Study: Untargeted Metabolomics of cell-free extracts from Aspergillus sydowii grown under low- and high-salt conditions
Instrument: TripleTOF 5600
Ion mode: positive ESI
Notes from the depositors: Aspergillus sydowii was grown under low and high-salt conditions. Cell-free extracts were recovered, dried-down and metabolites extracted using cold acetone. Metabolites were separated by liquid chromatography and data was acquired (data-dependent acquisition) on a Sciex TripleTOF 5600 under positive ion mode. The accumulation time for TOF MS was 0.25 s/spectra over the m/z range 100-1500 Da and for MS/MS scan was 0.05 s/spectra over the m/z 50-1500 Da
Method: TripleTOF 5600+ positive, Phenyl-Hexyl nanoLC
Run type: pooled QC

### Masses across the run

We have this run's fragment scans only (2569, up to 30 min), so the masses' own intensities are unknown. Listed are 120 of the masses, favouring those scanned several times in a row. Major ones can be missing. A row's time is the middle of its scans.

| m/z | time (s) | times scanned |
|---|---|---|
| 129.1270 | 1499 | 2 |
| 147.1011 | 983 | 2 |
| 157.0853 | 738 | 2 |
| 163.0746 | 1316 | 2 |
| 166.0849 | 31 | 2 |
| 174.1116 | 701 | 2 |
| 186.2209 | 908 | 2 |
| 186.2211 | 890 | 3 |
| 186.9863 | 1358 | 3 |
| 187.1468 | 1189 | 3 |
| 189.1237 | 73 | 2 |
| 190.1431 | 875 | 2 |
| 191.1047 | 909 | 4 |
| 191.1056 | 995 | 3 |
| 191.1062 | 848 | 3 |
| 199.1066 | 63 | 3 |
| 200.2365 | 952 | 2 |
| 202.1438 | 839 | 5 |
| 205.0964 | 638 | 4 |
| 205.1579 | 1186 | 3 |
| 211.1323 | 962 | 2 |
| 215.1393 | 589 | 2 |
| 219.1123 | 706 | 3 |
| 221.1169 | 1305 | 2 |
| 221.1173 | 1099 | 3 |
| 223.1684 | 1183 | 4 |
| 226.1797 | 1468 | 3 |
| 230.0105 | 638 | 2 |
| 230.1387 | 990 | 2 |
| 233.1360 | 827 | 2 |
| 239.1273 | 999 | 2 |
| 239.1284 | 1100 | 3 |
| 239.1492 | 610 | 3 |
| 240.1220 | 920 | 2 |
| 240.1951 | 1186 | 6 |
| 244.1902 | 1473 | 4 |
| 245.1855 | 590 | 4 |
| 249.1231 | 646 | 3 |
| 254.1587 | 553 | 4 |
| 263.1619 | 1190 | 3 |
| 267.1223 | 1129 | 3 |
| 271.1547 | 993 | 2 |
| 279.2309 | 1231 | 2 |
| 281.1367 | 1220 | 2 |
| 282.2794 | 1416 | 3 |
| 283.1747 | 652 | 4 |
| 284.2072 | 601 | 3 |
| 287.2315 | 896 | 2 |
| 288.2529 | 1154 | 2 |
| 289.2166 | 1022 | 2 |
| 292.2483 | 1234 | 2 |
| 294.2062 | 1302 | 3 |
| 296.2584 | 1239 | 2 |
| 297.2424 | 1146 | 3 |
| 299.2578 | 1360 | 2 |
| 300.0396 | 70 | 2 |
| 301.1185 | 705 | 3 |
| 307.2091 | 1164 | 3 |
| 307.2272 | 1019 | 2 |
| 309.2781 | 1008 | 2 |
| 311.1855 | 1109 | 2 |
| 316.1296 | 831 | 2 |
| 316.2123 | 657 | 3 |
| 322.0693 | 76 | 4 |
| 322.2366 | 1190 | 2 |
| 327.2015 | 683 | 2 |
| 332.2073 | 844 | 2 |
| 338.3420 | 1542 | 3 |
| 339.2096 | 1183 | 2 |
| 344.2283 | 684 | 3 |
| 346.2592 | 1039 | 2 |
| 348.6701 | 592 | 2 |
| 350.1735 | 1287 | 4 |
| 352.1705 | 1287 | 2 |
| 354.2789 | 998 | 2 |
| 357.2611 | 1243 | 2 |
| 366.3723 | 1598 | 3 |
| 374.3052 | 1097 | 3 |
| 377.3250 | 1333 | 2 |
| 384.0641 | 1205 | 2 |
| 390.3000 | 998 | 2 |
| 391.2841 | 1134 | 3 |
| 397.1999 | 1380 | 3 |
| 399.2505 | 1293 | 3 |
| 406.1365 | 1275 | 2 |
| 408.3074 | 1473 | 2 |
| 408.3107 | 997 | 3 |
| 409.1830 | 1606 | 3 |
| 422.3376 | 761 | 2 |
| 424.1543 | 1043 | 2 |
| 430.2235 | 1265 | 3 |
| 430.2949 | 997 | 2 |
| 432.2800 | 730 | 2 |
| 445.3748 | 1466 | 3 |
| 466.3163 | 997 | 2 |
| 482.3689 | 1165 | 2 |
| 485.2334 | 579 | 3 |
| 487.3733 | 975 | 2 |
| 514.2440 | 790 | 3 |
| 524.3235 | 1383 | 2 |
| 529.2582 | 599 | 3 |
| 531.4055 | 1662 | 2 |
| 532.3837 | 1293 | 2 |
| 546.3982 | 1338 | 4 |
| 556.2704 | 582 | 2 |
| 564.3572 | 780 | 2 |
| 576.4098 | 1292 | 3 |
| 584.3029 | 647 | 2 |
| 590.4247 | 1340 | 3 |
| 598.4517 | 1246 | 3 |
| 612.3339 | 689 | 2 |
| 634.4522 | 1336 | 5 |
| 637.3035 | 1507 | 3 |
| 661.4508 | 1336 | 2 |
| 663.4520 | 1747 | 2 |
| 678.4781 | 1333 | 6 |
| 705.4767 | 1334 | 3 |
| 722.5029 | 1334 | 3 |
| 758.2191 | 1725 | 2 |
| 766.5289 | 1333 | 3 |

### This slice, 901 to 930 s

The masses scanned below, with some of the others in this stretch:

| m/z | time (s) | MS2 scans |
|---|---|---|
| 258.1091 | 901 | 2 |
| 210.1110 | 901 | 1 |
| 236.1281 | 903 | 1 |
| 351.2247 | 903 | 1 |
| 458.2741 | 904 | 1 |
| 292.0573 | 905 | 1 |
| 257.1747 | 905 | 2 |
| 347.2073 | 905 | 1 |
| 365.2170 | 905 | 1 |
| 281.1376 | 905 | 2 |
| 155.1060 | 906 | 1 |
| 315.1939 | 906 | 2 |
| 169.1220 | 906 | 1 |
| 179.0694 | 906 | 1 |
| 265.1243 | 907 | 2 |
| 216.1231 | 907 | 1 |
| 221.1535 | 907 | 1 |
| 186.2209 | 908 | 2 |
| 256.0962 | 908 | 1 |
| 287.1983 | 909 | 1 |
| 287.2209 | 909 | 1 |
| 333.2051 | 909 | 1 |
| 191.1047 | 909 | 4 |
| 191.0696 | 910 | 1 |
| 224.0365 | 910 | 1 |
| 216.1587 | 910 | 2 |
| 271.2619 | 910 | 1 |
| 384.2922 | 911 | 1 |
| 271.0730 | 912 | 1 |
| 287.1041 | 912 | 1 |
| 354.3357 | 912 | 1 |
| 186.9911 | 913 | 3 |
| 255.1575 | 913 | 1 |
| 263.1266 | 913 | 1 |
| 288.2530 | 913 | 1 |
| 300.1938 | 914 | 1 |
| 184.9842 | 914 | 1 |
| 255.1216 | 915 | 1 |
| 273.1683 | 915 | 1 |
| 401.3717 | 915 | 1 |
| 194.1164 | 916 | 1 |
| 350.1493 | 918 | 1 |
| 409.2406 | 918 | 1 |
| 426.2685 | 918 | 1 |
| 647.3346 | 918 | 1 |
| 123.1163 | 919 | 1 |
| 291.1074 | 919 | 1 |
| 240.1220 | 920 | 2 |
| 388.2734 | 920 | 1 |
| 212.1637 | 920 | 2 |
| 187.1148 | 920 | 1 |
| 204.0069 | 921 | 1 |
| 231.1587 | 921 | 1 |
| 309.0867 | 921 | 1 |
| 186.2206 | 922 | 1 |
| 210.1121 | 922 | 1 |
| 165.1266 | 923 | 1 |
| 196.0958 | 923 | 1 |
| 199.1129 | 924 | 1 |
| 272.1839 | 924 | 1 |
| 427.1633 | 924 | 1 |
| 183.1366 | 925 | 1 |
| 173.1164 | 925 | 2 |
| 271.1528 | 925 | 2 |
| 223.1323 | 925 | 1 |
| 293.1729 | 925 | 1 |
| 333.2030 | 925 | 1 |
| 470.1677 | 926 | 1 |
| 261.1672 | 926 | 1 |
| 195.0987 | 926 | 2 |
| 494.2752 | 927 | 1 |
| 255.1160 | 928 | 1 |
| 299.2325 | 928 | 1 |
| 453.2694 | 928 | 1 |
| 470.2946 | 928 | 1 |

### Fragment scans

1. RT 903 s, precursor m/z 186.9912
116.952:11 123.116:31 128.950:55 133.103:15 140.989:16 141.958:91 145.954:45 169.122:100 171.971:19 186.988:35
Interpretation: Likely inorganic or metal-containing ion. A better scan would help confirm this.

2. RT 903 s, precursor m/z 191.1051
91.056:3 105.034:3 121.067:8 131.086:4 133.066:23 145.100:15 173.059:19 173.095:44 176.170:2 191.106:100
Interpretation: Ion C10H16NaO2+, likely [M+Na]+ of C10H16O2; structure open. This ion alone may not settle the call.
Fragment ions: 131.086 C10H11+ | 173.095 C10H14NaO+ loss of H2O | 191.106 C10H16NaO2+ (precursor)

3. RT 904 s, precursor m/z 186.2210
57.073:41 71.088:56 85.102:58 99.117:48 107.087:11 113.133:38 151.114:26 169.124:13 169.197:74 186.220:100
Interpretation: Composition C12H28N+; not identified further.
Fragment ions: 85.102 C6H13+ | 99.117 C7H15+ loss of C5H13N | 113.133 C8H17+ loss of C4H11N | 169.197 C12H25+ loss of NH3 | 186.220 C12H28N+ (precursor)

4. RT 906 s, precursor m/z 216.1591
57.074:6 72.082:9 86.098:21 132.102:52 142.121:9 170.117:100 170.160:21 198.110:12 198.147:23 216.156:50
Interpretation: Ion C11H22NO3+, likely [M+H]+ of C11H21NO3; structure open. Class: Carboxylic acids and derivatives.
Fragment ions: 72.082 C4H10N+ | 86.098 C5H12N+ | 132.102 C6H14NO2+ loss of C5H8O | 170.117 C9H16NO2+ loss of C2H6O

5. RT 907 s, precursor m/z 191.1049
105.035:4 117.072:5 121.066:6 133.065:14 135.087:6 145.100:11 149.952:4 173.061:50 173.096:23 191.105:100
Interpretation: Composition C10H16NaO2+; not identified further. This ion alone may not settle the call.

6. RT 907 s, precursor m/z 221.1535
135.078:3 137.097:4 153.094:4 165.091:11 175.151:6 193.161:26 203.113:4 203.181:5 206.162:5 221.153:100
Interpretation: Ion C14H21O2+, likely [M+H]+ of C14H20O2; structure open. A better scan would help confirm this.
Structure candidates for C14H20O2 [M+H]+, most likely first: 2,6-Di-tert-butyl-1,4-benzoquinone, CC(C)(C)C1=CC(=O)C=C(C(C)(C)C)C1=O: 24% | 3,5-Di-tert-butyl-o-benzoquinone, CC(C)(C)C1=CC(=O)C(=O)C(C(C)(C)C)=C1: 8% | CC(C)(C)C1=CC(=O)C(C(C)(C)C)=CC1=O: 5% | not listed: 63%
Fragment ions: 137.097 C9H13O+ loss of C5H8O | 165.091 C10H13O2+ loss of C4H8 | 193.161 C13H21O+ loss of CO | 221.153 C14H21O2+ (precursor)

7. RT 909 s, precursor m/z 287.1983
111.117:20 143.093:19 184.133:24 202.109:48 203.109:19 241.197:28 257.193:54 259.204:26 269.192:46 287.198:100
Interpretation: Best ion formula, uncertain: C19H27O2+. A better scan would help confirm this.

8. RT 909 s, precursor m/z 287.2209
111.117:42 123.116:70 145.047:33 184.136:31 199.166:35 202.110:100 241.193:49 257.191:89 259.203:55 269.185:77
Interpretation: Low-mass fragments fit 111.117 C8H15+. No formula scored well. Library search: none.

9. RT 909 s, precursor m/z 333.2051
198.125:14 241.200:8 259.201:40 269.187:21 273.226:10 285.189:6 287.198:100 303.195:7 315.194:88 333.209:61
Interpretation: Composition C20H29O4+; not identified further. A better scan would help confirm this.

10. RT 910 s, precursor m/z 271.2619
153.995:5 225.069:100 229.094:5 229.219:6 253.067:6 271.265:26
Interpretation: Best ion formula, uncertain: C17H35O2+. Much of the strong signal is not assigned to this ion.

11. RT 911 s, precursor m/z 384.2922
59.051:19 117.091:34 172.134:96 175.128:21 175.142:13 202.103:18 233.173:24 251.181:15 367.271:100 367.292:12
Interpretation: Best ion formula, uncertain: C25H38NO2+.

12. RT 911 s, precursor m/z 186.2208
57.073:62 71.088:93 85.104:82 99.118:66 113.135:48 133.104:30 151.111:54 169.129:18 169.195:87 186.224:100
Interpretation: Best ion formula, uncertain: C12H28N+. Possibly formed in the source. Much of the strong signal is not assigned to this ion.

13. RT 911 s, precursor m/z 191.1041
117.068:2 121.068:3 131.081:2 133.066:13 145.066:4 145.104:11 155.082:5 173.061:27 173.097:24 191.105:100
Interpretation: Composition C10H16NaO2+; not identified further. This ion alone may not settle the call.

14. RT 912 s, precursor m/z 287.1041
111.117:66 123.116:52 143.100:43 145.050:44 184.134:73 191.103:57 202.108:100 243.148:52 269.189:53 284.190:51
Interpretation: Low-mass fragments fit 111.117 C8H15+. Ranked ion formulas (unconfirmed): C12H19N2O4S+ 0.11. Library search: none.

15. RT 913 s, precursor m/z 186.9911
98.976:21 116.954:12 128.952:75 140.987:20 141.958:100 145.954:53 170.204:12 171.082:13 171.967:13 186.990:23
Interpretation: Likely inorganic or metal-containing ion.

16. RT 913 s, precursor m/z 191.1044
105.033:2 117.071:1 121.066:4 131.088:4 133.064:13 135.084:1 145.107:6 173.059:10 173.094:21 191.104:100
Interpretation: Composition C10H16NaO2+; not identified further. This ion alone may not settle the call.

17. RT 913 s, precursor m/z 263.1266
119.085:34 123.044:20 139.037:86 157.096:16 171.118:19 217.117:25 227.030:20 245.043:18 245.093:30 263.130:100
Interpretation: Best ion formula, uncertain: C15H19O4+.

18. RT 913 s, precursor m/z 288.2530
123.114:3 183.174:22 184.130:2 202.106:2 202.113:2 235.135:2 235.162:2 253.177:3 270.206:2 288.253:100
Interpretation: Best ion formula, uncertain: C16H34NO3+.
Fragment ions: 183.174 C12H23O+ | 288.253 C16H34NO3+ (precursor)

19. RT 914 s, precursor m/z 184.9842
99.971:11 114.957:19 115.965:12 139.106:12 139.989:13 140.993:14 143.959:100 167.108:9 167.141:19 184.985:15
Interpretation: Likely inorganic or metal-containing ion.

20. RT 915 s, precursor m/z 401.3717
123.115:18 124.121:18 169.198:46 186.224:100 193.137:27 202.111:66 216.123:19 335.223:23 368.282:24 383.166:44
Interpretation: No formula scored well. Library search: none.

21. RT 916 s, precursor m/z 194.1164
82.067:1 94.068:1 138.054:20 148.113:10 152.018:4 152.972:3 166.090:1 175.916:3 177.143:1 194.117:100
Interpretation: Losses from the precursor: C4H8 to 138.054. Ranked ion formulas (unconfirmed): C11H16NO2+ 0.73. The first would be C11H15NO2 as [M+H]+. Assuming C11H16NO2+: assigned ions: 148.113 C10H14N+, 138.054 C7H8NO2+, 82.067 C5H8N+. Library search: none.

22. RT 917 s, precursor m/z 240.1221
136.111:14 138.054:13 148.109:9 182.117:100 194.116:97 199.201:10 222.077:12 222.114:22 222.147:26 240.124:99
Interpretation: Ion C12H18NO4+, likely [M+H]+ of C12H17NO4; structure open.
Fragment ions: 136.111 C9H14N+ | 138.054 C7H8NO2+ | 182.117 C10H16NO2+ loss of C2H2O2 | 194.116 C11H16NO2+ loss of CH2O2 | 222.114 C12H16NO3+ loss of H2O | 240.124 C12H18NO4+ (precursor)

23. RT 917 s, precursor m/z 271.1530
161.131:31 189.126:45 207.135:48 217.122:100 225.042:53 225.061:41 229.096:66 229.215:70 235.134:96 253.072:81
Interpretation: Best ion formula, uncertain: C14H23O5+.

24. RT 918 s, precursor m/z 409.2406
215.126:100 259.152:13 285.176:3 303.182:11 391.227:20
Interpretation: Best ion formula, uncertain: C19H37O9+. This ion alone may not settle the call.
Fragment ions: 215.126 C11H19O4+ | 303.182 C15H27O6+

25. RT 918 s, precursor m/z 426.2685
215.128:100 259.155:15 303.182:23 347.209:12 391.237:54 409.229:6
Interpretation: Ion C19H40NO9+, likely [M+NH4]+ of C19H36O9; structure open.
Structure candidates for C19H36O9 [M+NH4]+, most likely first: O=C(O)CCCCCCCC(=O)OCCOCCOCCOCCOCCO (in silico): 16% | not listed: 84%
Fragment ions: 215.128 C11H19O4+ | 347.209 C17H31O7+ | 391.237 C19H35O8+ loss of H2O + NH3

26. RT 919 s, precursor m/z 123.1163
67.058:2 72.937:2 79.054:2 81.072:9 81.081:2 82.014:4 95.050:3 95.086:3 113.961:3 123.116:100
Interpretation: Composition C9H15+; not identified further.

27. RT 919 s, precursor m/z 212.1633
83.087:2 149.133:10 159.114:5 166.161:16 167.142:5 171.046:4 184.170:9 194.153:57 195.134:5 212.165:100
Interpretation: Composition C12H22NO2+; not identified further.
Structure candidates for C12H21NO2 [M+H]+, most likely first: azacyclotridecane-2,13-dione, O=C1CCCCCCCCCCC(=O)N1: 45% | 3-heptylpiperidine-2,6-dione, CCCCCCCC1CCC(=O)NC1=O: 4% | not listed: 51%
Fragment ions: 83.087 C6H11+ | 149.133 C11H17+ loss of CH5NO2 | 166.161 C11H20N+ loss of CH2O2 | 184.170 C11H22NO+ loss of CO | 194.153 C12H20NO+ loss of H2O | 212.165 C12H22NO2+ (precursor)

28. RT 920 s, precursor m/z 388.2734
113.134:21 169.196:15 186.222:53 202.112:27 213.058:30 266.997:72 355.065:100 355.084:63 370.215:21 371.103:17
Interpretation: Low-mass fragments fit 169.196 C12H25+, 113.134 C8H17+. No formula scored well. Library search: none.

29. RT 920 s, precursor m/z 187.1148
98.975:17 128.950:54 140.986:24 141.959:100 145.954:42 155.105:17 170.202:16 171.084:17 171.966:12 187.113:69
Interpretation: No formula scored well. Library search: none.

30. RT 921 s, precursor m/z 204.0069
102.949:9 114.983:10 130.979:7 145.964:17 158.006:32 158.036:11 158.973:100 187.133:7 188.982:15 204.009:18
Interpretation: Likely inorganic or metal-containing ion.

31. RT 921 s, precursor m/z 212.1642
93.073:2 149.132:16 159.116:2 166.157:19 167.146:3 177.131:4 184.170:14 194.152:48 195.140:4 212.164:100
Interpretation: Composition C12H22NO2+; not identified further. This ion alone may not settle the call.

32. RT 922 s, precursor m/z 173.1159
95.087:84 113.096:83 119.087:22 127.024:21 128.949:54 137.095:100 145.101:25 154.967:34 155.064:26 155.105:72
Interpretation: Ion C9H17O3+, likely [M+H]+ of C9H16O3; structure open.
Fragment ions: 95.087 C7H11+ loss of C2H6O3 | 113.096 C7H13O+ loss of C2H4O2 | 119.087 C9H11+ loss of 3 H2O | 137.095 C9H13O+ loss of 2 H2O

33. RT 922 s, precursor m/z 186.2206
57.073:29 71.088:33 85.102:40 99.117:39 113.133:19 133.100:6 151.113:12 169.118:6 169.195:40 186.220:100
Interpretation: Losses from the precursor: NH3 to 169.195. Ranked ion formulas (unconfirmed): C12H28N+ 0.85. The first would be C12H27N as [M+H]+. Assuming C12H28N+: assigned ions: 169.195 C12H25+, 113.133 C8H17+, 99.117 C7H15+, 85.102 C6H13+. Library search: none.

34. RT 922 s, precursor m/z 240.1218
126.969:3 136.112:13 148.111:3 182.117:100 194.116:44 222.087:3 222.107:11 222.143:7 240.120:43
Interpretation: Ion C12H18NO4+, likely [M+H]+ of C12H17NO4; structure open.
Fragment ions: 136.112 C9H14N+ | 182.117 C10H16NO2+ loss of C2H2O2 | 194.116 C11H16NO2+ loss of CH2O2

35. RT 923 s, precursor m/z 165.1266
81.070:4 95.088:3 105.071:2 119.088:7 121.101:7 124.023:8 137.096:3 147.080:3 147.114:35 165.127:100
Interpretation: Composition C11H17O+; not identified further. A better scan would help confirm this.

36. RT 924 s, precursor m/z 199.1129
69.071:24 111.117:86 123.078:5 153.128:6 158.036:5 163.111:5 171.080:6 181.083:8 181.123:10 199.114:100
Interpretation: Low-mass fragments fit 69.071 C5H9+. Ranked ion formulas (unconfirmed): C14H15O+ 0.46. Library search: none.

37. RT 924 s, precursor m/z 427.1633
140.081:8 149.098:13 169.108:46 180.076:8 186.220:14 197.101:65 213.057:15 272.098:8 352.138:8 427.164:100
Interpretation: Ranked ion formulas (unconfirmed): C18H27N4O6S+ 0.09. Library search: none.

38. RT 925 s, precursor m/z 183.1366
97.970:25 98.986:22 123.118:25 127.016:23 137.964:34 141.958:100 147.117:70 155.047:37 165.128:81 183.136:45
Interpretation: Ion C11H19O2+, likely [M+H]+ of C11H18O2; structure open.

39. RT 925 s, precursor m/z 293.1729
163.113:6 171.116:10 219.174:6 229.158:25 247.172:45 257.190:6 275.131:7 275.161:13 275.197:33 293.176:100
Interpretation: Ion C17H25O4+, likely [M+H]+ of C17H24O4; structure open.
Fragment ions: 163.113 C11H15O+ | 171.116 C13H15+ | 219.174 C15H23O+ loss of C2H2O3 | 229.158 C16H21O+ loss of CH2O2 + H2O | 247.172 C16H23O2+ loss of CH2O2 | 293.176 C17H25O4+ (precursor)

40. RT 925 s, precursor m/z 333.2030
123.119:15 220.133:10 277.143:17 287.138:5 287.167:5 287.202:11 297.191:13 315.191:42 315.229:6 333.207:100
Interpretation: Best ion formula, uncertain: C20H29O4+. A better scan would help confirm this.

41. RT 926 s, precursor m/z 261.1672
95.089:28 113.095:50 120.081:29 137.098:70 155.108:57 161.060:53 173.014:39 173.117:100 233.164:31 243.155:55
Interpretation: Ranked ion formulas (unconfirmed): C13H25O5+ 0.32. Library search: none.

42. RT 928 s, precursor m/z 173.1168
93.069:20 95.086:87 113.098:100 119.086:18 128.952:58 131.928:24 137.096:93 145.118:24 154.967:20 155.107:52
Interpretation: Ion C9H17O3+, likely [M+H]+ of C9H16O3; structure open.
Fragment ions: 93.069 C7H9+ | 95.086 C7H11+ loss of C2H6O3 | 113.098 C7H13O+ loss of C2H4O2 | 119.086 C9H11+ loss of 3 H2O | 137.096 C9H13O+ loss of 2 H2O | 155.107 C9H15O2+ loss of H2O

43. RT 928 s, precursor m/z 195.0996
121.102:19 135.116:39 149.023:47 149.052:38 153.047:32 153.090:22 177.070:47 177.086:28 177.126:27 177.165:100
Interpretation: Losses from the precursor: C2H2O to 153.090. No formula scored well. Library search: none.

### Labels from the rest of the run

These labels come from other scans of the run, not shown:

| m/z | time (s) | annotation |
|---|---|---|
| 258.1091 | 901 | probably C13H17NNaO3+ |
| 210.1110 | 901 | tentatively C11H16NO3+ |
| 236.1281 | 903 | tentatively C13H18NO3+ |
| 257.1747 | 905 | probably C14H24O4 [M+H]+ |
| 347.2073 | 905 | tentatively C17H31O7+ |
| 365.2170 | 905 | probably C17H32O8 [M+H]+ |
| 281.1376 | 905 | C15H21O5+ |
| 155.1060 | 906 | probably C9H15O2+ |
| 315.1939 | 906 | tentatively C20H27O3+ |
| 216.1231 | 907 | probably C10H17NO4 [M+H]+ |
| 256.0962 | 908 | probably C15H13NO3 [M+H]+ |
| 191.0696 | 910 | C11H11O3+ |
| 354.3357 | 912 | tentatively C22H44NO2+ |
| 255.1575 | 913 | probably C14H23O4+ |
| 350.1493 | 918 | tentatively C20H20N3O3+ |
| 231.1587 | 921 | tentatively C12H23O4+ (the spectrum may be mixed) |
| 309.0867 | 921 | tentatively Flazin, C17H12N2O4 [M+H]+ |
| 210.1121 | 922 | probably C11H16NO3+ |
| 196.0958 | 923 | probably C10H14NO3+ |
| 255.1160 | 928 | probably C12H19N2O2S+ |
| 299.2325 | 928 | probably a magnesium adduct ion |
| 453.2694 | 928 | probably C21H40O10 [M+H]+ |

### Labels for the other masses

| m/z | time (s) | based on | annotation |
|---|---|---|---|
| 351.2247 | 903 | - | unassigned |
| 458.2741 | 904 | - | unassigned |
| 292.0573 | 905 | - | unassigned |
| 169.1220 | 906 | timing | probably [M+H]+ of the molecule that gives 191.1047 (C10H16O2) |
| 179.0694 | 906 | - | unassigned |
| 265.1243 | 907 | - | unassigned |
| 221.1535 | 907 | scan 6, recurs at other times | probably C14H20O2 [M+H]+ (perhaps background, or a peak's tail) |
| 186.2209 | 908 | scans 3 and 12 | C12H28N+ |
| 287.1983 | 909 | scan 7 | tentatively C19H27O2+ |
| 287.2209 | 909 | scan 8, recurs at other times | unassigned (perhaps background, or a peak's tail) |
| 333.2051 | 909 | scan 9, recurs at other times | probably C20H29O4+ (perhaps background, or a peak's tail) |
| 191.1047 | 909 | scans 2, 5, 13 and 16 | probably C10H16O2 [M+Na]+ |
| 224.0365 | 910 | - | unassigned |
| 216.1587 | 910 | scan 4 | probably C11H21NO3 [M+H]+ |
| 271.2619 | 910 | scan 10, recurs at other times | tentatively C17H35O2+ (the spectrum may be mixed) (perhaps background, or a peak's tail) |
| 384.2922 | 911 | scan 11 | tentatively C25H38NO2+ |
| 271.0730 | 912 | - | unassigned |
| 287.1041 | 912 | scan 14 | unassigned |
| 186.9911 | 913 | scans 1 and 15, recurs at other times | probably an inorganic or metal-containing ion (perhaps background, or a peak's tail) |
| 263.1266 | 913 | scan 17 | tentatively C15H19O4+ |
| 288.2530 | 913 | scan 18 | tentatively C16H34NO3+ |
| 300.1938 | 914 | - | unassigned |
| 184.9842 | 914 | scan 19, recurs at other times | probably an inorganic or metal-containing ion (perhaps background, or a peak's tail) |
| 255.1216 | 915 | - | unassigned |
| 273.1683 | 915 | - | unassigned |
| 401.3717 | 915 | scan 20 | unassigned |
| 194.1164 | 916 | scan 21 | unassigned |
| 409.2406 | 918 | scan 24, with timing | probably [M+H]+ of the molecule that gives 426.2685 (C19H36O9) |
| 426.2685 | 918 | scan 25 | probably C19H36O9 [M+NH4]+ |
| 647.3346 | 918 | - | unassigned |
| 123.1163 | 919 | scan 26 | probably C9H15+ |
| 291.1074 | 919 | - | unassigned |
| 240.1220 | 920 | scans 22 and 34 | probably C12H17NO4 [M+H]+ |
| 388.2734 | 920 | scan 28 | unassigned |
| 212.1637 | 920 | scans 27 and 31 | C12H22NO2+ |
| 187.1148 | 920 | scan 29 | unassigned |
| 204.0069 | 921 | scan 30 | probably an inorganic or metal-containing ion |
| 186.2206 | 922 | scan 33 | unassigned |
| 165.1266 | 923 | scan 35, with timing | probably [M+H-H2O]+ of the molecule that gives 183.1366 (C11H18O2) |
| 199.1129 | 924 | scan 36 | unassigned |
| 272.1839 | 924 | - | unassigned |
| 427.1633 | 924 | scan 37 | unassigned |
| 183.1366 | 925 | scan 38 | probably C11H18O2 [M+H]+ |
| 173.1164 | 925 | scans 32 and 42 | probably C9H16O3 [M+H]+ |
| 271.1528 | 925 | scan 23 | tentatively C14H23O5+ |
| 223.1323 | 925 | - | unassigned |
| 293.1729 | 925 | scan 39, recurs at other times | probably C17H24O4 [M+H]+ (perhaps background, or a peak's tail) |
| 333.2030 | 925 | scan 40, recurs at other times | tentatively C20H29O4+ (perhaps background, or a peak's tail) |
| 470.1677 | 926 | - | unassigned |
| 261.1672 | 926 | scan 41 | unassigned |
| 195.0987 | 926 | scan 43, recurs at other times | unassigned (perhaps background, or a peak's tail) |
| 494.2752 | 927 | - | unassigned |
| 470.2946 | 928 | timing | probably [M+NH4]+ of the molecule that gives 453.2694 (C21H40O10) |

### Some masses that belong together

- At 909 s, 2 masses probably come from one molecule, C10H16O2: 191.1047 [M+Na]+ and 169.1220 [M+H]+.
- At 918 s, 2 masses probably come from one molecule, C19H36O9: 426.2685 [M+NH4]+ and 409.2406 [M+H]+.
- At 925 s, 2 masses probably come from one molecule, C11H18O2: 183.1366 [M+H]+ and 165.1266 [M+H-H2O]+.
- At 928 s, 2 masses probably come from one molecule, C21H40O10: 453.2694 [M+H]+ and 470.2946 [M+NH4]+.